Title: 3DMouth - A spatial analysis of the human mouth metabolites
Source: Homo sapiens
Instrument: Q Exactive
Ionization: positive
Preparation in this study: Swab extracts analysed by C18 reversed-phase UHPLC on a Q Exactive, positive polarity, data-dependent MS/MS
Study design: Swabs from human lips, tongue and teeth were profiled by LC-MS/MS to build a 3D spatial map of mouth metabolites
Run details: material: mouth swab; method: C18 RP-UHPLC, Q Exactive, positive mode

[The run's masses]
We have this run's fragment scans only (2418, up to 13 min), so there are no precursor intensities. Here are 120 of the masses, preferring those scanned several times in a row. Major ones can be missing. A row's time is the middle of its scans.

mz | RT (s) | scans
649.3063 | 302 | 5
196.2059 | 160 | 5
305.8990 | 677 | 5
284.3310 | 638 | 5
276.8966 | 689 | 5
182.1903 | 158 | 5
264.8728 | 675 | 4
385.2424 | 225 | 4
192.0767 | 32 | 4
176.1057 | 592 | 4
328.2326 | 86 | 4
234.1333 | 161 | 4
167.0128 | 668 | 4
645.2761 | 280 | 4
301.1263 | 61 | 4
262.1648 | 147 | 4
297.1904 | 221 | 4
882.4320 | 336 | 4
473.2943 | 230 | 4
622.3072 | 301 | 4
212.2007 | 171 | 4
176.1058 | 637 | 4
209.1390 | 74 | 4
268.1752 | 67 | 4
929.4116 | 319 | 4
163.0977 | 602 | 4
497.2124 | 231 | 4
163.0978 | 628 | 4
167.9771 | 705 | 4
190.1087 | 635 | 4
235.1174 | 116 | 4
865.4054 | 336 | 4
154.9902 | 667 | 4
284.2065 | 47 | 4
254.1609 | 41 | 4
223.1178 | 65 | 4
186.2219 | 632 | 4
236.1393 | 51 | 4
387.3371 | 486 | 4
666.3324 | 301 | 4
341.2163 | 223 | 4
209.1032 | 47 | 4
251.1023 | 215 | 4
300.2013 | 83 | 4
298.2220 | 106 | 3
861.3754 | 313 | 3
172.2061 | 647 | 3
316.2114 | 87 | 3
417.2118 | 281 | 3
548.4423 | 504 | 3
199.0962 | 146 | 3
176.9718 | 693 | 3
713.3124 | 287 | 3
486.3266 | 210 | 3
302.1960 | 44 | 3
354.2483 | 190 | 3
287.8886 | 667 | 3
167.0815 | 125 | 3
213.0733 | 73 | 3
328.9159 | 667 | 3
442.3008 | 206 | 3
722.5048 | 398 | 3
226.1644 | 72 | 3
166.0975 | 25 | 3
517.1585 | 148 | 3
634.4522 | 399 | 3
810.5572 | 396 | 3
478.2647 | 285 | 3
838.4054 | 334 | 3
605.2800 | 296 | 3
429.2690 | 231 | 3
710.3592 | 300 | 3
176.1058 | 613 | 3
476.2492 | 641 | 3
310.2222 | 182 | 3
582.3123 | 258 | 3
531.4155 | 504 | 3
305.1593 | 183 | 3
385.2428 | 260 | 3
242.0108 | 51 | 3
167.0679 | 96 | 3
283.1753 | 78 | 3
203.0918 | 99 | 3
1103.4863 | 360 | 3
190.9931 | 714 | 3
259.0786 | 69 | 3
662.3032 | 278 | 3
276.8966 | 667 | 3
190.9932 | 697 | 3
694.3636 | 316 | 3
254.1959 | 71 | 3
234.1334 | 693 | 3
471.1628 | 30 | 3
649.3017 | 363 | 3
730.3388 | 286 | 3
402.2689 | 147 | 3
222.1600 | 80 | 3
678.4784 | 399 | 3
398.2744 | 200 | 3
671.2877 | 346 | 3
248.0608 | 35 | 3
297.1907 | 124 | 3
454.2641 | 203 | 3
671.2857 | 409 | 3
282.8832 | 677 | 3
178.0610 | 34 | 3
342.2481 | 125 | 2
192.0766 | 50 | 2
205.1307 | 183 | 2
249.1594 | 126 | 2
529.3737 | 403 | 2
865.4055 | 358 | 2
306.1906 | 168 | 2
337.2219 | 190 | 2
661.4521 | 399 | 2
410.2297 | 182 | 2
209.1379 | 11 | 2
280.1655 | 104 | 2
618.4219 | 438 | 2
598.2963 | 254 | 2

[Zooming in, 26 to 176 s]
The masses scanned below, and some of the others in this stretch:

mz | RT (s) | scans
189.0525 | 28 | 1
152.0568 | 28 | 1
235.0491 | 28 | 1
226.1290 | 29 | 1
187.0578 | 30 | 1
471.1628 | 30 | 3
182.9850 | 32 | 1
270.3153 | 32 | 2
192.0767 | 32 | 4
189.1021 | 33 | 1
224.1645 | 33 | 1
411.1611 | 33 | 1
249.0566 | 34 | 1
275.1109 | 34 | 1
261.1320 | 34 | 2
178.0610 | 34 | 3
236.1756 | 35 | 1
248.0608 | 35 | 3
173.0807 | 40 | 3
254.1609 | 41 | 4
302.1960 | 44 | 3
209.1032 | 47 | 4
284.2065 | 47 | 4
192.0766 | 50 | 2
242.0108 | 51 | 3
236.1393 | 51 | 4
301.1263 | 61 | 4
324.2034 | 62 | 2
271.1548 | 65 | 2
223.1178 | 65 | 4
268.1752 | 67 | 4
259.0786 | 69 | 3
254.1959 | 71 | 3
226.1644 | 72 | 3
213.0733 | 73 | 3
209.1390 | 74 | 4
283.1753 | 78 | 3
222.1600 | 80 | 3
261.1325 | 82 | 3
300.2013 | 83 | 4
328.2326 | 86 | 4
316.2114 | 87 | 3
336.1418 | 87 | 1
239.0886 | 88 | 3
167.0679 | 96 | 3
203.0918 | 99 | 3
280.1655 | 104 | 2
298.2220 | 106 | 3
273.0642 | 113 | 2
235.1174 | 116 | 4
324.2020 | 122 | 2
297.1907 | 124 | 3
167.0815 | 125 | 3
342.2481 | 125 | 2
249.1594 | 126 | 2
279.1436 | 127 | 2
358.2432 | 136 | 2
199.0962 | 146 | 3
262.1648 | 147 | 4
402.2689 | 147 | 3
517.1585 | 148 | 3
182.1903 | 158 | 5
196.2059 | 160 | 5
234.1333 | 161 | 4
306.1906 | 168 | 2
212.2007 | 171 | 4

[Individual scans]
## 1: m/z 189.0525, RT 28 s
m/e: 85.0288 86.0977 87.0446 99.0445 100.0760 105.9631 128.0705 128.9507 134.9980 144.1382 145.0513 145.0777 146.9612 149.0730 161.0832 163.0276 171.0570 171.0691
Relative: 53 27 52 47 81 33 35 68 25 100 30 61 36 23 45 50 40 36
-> Fragments with one fitting formula: 87.0446 C4H7O2+. Formula: undetermined. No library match.

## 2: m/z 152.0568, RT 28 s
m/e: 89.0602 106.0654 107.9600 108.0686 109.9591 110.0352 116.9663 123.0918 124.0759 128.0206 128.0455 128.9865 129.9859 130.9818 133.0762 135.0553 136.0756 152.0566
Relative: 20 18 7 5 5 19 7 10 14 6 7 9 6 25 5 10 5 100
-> The ion is C5H6N5O+.

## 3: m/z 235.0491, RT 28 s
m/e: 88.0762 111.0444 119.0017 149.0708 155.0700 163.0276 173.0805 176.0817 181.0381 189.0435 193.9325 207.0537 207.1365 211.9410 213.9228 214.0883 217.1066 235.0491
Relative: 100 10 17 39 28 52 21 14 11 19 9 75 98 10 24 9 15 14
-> Likely metal adduct ion. This scan alone may not settle the call.

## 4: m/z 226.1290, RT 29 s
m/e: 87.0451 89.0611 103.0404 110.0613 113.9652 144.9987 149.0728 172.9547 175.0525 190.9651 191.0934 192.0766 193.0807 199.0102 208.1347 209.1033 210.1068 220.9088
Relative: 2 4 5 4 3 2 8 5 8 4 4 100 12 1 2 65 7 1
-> Tentative composition C9H16N5O2+. Some main peaks are unassigned, so the spectrum may be mixed.

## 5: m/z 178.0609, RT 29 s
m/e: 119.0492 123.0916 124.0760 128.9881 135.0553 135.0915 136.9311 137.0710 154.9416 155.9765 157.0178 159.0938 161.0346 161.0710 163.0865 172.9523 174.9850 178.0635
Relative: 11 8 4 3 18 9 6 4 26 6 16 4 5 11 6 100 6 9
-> Likely formula C8H7N3O2 ([M+H]+, ion C8H8N3O2+). Some main peaks are unassigned, so the spectrum may be mixed.

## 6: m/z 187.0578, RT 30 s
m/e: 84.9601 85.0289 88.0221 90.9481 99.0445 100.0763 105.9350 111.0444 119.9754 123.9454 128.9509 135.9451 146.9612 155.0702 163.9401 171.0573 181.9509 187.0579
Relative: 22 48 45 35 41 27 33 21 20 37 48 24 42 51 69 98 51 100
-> Tentative composition C6H12NaO5+. This scan alone may not settle the call. Some main peaks are unassigned, so the spectrum may be mixed.

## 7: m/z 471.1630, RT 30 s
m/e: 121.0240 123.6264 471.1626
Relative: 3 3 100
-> The ion is C20H32KO10+. Another ion of the same compound would help confirm this.

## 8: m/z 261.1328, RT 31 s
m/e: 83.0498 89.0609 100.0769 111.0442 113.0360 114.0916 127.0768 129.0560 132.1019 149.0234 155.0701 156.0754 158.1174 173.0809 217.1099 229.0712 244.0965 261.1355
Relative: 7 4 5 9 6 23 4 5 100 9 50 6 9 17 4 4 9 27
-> Ranked ion formulas (unconfirmed): C13H17N4O2+, score 0.12. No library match.

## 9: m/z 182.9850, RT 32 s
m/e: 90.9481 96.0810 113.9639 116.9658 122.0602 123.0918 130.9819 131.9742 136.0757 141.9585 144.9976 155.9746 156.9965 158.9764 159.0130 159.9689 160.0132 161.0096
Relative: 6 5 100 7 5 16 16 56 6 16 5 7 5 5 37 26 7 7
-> Likely inorganic or metal-containing ion.

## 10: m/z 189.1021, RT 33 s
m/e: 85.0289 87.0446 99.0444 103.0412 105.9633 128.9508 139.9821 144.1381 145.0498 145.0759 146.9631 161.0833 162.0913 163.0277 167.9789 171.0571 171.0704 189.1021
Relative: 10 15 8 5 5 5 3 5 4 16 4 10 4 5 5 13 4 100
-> Losses from the precursor: HCN to 162.0913. Formula: undetermined. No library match.

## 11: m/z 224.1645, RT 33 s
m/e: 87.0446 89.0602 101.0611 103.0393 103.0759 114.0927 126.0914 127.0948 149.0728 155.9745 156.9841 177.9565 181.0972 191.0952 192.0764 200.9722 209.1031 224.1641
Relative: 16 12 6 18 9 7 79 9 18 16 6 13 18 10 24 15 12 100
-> Tentative composition C13H22NO2+.

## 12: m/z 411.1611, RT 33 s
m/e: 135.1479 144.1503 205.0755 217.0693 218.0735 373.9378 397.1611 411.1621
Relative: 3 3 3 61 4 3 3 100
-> [M+Na]+ of C18H28O9; best candidate, uncertain: 1,4,7,14,17-pentaoxacyclotricosane-8,13,18,23-tetrone, O=C1CCCCC(=O)OCCOC(=O)CCCCC(=O)OCCOCCO1. Likely class: Carboxylic acids and derivatives. Another ion of the same compound would help confirm this.

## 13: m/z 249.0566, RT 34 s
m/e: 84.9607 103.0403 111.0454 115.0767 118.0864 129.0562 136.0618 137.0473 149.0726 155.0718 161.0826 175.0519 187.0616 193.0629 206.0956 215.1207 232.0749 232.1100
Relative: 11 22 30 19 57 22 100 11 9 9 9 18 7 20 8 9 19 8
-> Fragments with one fitting formula: 118.0864 C5H12NO2+. Formula: undetermined. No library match.

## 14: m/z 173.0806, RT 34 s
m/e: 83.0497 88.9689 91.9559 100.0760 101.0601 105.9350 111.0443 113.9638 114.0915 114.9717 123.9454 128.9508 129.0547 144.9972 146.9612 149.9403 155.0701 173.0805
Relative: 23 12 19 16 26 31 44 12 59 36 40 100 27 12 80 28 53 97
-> The ion is C8H13O4+. This scan alone may not settle the call. Some main peaks are unassigned, so the spectrum may be mixed.

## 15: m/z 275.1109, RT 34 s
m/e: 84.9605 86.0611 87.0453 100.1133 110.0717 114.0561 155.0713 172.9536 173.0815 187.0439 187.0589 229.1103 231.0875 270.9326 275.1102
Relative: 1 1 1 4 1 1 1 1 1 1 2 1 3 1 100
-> Fragments with one fitting formula: 114.0561 C5H8NO2+, 100.1133 C6H14N+, 87.0453 C4H7O2+, 86.0611 C4H8NO+. Formula: undetermined. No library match.

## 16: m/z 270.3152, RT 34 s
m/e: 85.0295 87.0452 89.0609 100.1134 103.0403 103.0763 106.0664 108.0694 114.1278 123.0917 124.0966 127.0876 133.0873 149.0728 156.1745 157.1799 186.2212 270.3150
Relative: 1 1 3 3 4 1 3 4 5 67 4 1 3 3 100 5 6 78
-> Tentative composition C18H40N+.
Peak formulas, by exact mass: 114.1278: C7H16N+; 156.1745: C10H22N+; 186.2212: C12H28N+; 270.3150: C18H40N+ precursor
Candidates for C18H40N [M]+, with the chance of each: dihexyl(dipropyl)azanium, CCCCCC[N+](CCC)(CCC)CCCCCC (27%); none of these (73%)

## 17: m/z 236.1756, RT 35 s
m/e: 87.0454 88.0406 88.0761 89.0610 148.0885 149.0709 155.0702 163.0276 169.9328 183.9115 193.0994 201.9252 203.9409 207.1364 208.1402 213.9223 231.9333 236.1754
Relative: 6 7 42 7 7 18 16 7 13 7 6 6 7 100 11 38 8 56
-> Fragments with one fitting formula: 88.0761 C4H10NO+. Formula: undetermined. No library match.

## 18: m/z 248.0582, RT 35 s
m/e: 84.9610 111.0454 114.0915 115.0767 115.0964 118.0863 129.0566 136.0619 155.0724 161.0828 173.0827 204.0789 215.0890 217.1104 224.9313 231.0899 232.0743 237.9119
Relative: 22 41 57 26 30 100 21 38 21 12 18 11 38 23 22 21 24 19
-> Fragments with one fitting formula: 118.0863 C5H12NO2+. Ranked ion formulas (unconfirmed): C9H14NO5S+, score 0.28. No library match.

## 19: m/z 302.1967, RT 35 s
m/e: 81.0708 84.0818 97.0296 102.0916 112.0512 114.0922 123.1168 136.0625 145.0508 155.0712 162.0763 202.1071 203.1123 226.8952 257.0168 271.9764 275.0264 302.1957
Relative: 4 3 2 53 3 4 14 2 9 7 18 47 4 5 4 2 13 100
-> [M+H]+ of C15H27NO5; best candidate, uncertain: CC1(C)CC(O)CC(C)(C)N1CCOC(=O)CCC(=O)O.
Peak formulas, by exact mass: 81.0708: C6H9+; 84.0818: C5H10N+; 102.0916: C5H12NO+; 114.0922: C6H12NO+; 123.1168: C9H15+; 136.0625: C4H10NO4+; 145.0508: C6H9O4+; 162.0763: C6H12NO4+; 202.1071: C9H16NO4+; 302.1957: C15H28NO5+ precursor
Candidates for C15H27NO5 [M+H]+, with the chance of each: CC1(C)CC(O)CC(C)(C)N1CCOC(=O)CCC(=O)O (53%); none of these (47%)

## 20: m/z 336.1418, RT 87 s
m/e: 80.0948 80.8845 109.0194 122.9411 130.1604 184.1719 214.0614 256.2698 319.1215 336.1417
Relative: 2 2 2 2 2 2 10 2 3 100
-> Tentative composition C16H19N5NaO2+. This scan alone may not settle the call.

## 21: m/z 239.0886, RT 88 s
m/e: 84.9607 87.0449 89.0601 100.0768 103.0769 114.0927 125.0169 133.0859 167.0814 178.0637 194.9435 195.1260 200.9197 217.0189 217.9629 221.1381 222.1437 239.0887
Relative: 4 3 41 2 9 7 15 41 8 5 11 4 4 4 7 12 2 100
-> [M+Na]+ of C10H16O5; best candidate, uncertain: Lactone G (AA-DEG), O=C1CCCCC(=O)OCCOCCO1. Another ion of the same compound would help confirm this.
Peak formulas, by exact mass: 87.0449: C4H7O2+; 89.0601: C4H9O2+; 103.0769: C5H11O2+; 239.0887: C10H16NaO5+ precursor

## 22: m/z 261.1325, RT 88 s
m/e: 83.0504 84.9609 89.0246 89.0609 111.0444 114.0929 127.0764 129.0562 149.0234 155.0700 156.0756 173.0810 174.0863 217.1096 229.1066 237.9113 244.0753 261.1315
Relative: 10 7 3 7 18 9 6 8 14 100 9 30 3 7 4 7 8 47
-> Reads as magnesium adduct ion (MgC12H19N3O2+).

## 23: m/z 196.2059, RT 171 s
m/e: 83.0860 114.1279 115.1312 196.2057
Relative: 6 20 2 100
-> [M+H]+ of C13H25N, probably N,N-Dicyclohexylmethylamine, CN(C1CCCCC1)C1CCCCC1. Likely class: Organonitrogen compounds.
Peak formulas, by exact mass: 83.0860: C6H11+ (*C1CCCCC1); 114.1279: C7H16N+ (*N(C)C1CCCCC1); 196.2057: C13H26N+ precursor
Candidates for C13H25N [M+H]+, with the chance of each: N,N-Dicyclohexylmethylamine, CN(C1CCCCC1)C1CCCCC1 (88%); N-hept-6-enylcyclohexanamine, C=CCCCCCNC1CCCCC1 (5%); none of these (7%)

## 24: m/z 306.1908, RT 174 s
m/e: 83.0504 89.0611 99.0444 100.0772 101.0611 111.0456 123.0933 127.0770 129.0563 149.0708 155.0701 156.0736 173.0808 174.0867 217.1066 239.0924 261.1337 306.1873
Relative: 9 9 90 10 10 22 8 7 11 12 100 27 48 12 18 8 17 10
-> Tentative composition C14H28NO6+.
Peak formulas, by exact mass: 83.0504: C5H7O+; 89.0611: C4H9O2+; 99.0444: C5H7O2+; 101.0611: C5H9O2+; 111.0456: C6H7O2+; 127.0770: C7H11O2+; 129.0563: C6H9O3+; 217.1066: C10H17O5+; 261.1337: C12H21O6+

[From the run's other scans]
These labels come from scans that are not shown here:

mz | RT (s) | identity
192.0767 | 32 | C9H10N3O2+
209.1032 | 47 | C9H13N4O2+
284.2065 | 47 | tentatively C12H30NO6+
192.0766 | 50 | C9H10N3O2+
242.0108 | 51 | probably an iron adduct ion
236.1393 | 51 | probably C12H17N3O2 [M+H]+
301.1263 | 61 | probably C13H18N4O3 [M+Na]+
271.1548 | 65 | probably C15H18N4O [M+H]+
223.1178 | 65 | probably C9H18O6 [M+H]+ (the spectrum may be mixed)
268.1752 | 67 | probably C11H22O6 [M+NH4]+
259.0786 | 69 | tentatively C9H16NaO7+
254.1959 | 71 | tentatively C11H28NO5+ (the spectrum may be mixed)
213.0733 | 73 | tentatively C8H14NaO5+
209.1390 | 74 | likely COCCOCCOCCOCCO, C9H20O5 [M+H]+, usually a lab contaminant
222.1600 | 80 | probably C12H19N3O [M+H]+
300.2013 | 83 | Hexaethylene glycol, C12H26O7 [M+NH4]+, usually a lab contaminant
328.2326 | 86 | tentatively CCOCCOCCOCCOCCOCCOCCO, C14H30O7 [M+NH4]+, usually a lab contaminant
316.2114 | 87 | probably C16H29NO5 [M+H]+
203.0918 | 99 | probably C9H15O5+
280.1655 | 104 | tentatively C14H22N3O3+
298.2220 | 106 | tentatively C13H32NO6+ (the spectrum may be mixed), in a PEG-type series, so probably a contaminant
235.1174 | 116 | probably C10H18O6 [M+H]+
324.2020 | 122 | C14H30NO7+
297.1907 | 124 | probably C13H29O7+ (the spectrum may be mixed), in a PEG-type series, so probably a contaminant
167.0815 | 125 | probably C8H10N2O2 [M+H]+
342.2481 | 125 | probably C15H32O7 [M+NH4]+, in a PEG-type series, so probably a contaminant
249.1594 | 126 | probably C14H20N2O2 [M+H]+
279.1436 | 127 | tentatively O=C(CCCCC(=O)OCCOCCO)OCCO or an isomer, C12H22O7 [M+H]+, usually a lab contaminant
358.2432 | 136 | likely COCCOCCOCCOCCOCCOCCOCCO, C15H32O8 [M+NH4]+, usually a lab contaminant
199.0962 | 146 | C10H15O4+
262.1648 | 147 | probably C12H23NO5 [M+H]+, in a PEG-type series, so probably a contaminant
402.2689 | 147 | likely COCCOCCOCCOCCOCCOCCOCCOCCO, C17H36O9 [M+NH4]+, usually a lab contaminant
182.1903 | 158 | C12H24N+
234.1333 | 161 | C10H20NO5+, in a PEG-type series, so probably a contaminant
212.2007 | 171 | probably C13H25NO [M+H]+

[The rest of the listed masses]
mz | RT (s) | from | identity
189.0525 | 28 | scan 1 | unknown
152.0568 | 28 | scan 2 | probably C5H6N5O+
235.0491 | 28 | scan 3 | probably a metal adduct ion
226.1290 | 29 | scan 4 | tentatively C9H16N5O2+ (the spectrum may be mixed)
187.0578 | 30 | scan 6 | tentatively C6H12NaO5+ (the spectrum may be mixed)
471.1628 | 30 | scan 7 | probably C20H32KO10+
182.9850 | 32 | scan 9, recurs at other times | probably an inorganic or metal-containing ion (perhaps background, or a peak's tail)
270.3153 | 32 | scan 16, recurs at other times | tentatively C18H40N+ (perhaps background, or a peak's tail)
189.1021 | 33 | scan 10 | unknown
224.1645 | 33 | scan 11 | tentatively C13H22NO2+
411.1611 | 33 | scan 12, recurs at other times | tentatively 1,4,7,14,17-pentaoxacyclotricosane-8,13,18,23-tetrone, C18H28O9 [M+Na]+, usually a lab contaminant (perhaps background, or a peak's tail)
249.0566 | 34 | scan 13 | unknown
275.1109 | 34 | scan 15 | unknown
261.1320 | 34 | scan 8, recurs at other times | unknown (perhaps background, or a peak's tail)
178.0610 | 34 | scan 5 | probably C8H7N3O2 [M+H]+ (the spectrum may be mixed)
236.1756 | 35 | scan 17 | unknown
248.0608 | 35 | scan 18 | unknown
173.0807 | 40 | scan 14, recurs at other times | probably C8H13O4+ (the spectrum may be mixed) (perhaps background, or a peak's tail)
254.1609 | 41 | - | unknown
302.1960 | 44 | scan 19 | tentatively CC1(C)CC(O)CC(C)(C)N1CCOC(=O)CCC(=O)O, C15H27NO5 [M+H]+, usually a lab contaminant
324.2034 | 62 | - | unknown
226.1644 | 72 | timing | probably [M+NH4]+ of the molecule that gives 209.1390 (likely COCCOCCOCCOCCO), usually a lab contaminant
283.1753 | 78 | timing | probably [M+H]+ of the molecule that gives 300.2013 (Hexaethylene glycol), usually a lab contaminant
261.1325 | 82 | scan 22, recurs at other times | probably a magnesium adduct ion (perhaps background, or a peak's tail)
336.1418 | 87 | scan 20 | tentatively C16H19N5NaO2+
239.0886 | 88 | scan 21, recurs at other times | tentatively Lactone G (AA-DEG), C10H16O5 [M+Na]+, usually a lab contaminant (perhaps background, or a peak's tail)
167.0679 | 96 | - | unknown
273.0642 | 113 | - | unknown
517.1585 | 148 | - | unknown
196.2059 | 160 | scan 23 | likely N,N-Dicyclohexylmethylamine, C13H25N [M+H]+, usually a lab contaminant
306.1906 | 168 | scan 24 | tentatively C14H28NO6+, in a PEG-type series, so probably a contaminant

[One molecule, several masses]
- At 74 s, 2 masses probably come from one molecule, likely COCCOCCOCCOCCO (C9H20O5), usually a lab contaminant: 209.1390 [M+H]+ and 226.1644 [M+NH4]+.
- At 83 s, 2 masses probably come from one molecule, Hexaethylene glycol (C12H26O7), usually a lab contaminant: 300.2013 [M+NH4]+ and 283.1753 [M+H]+.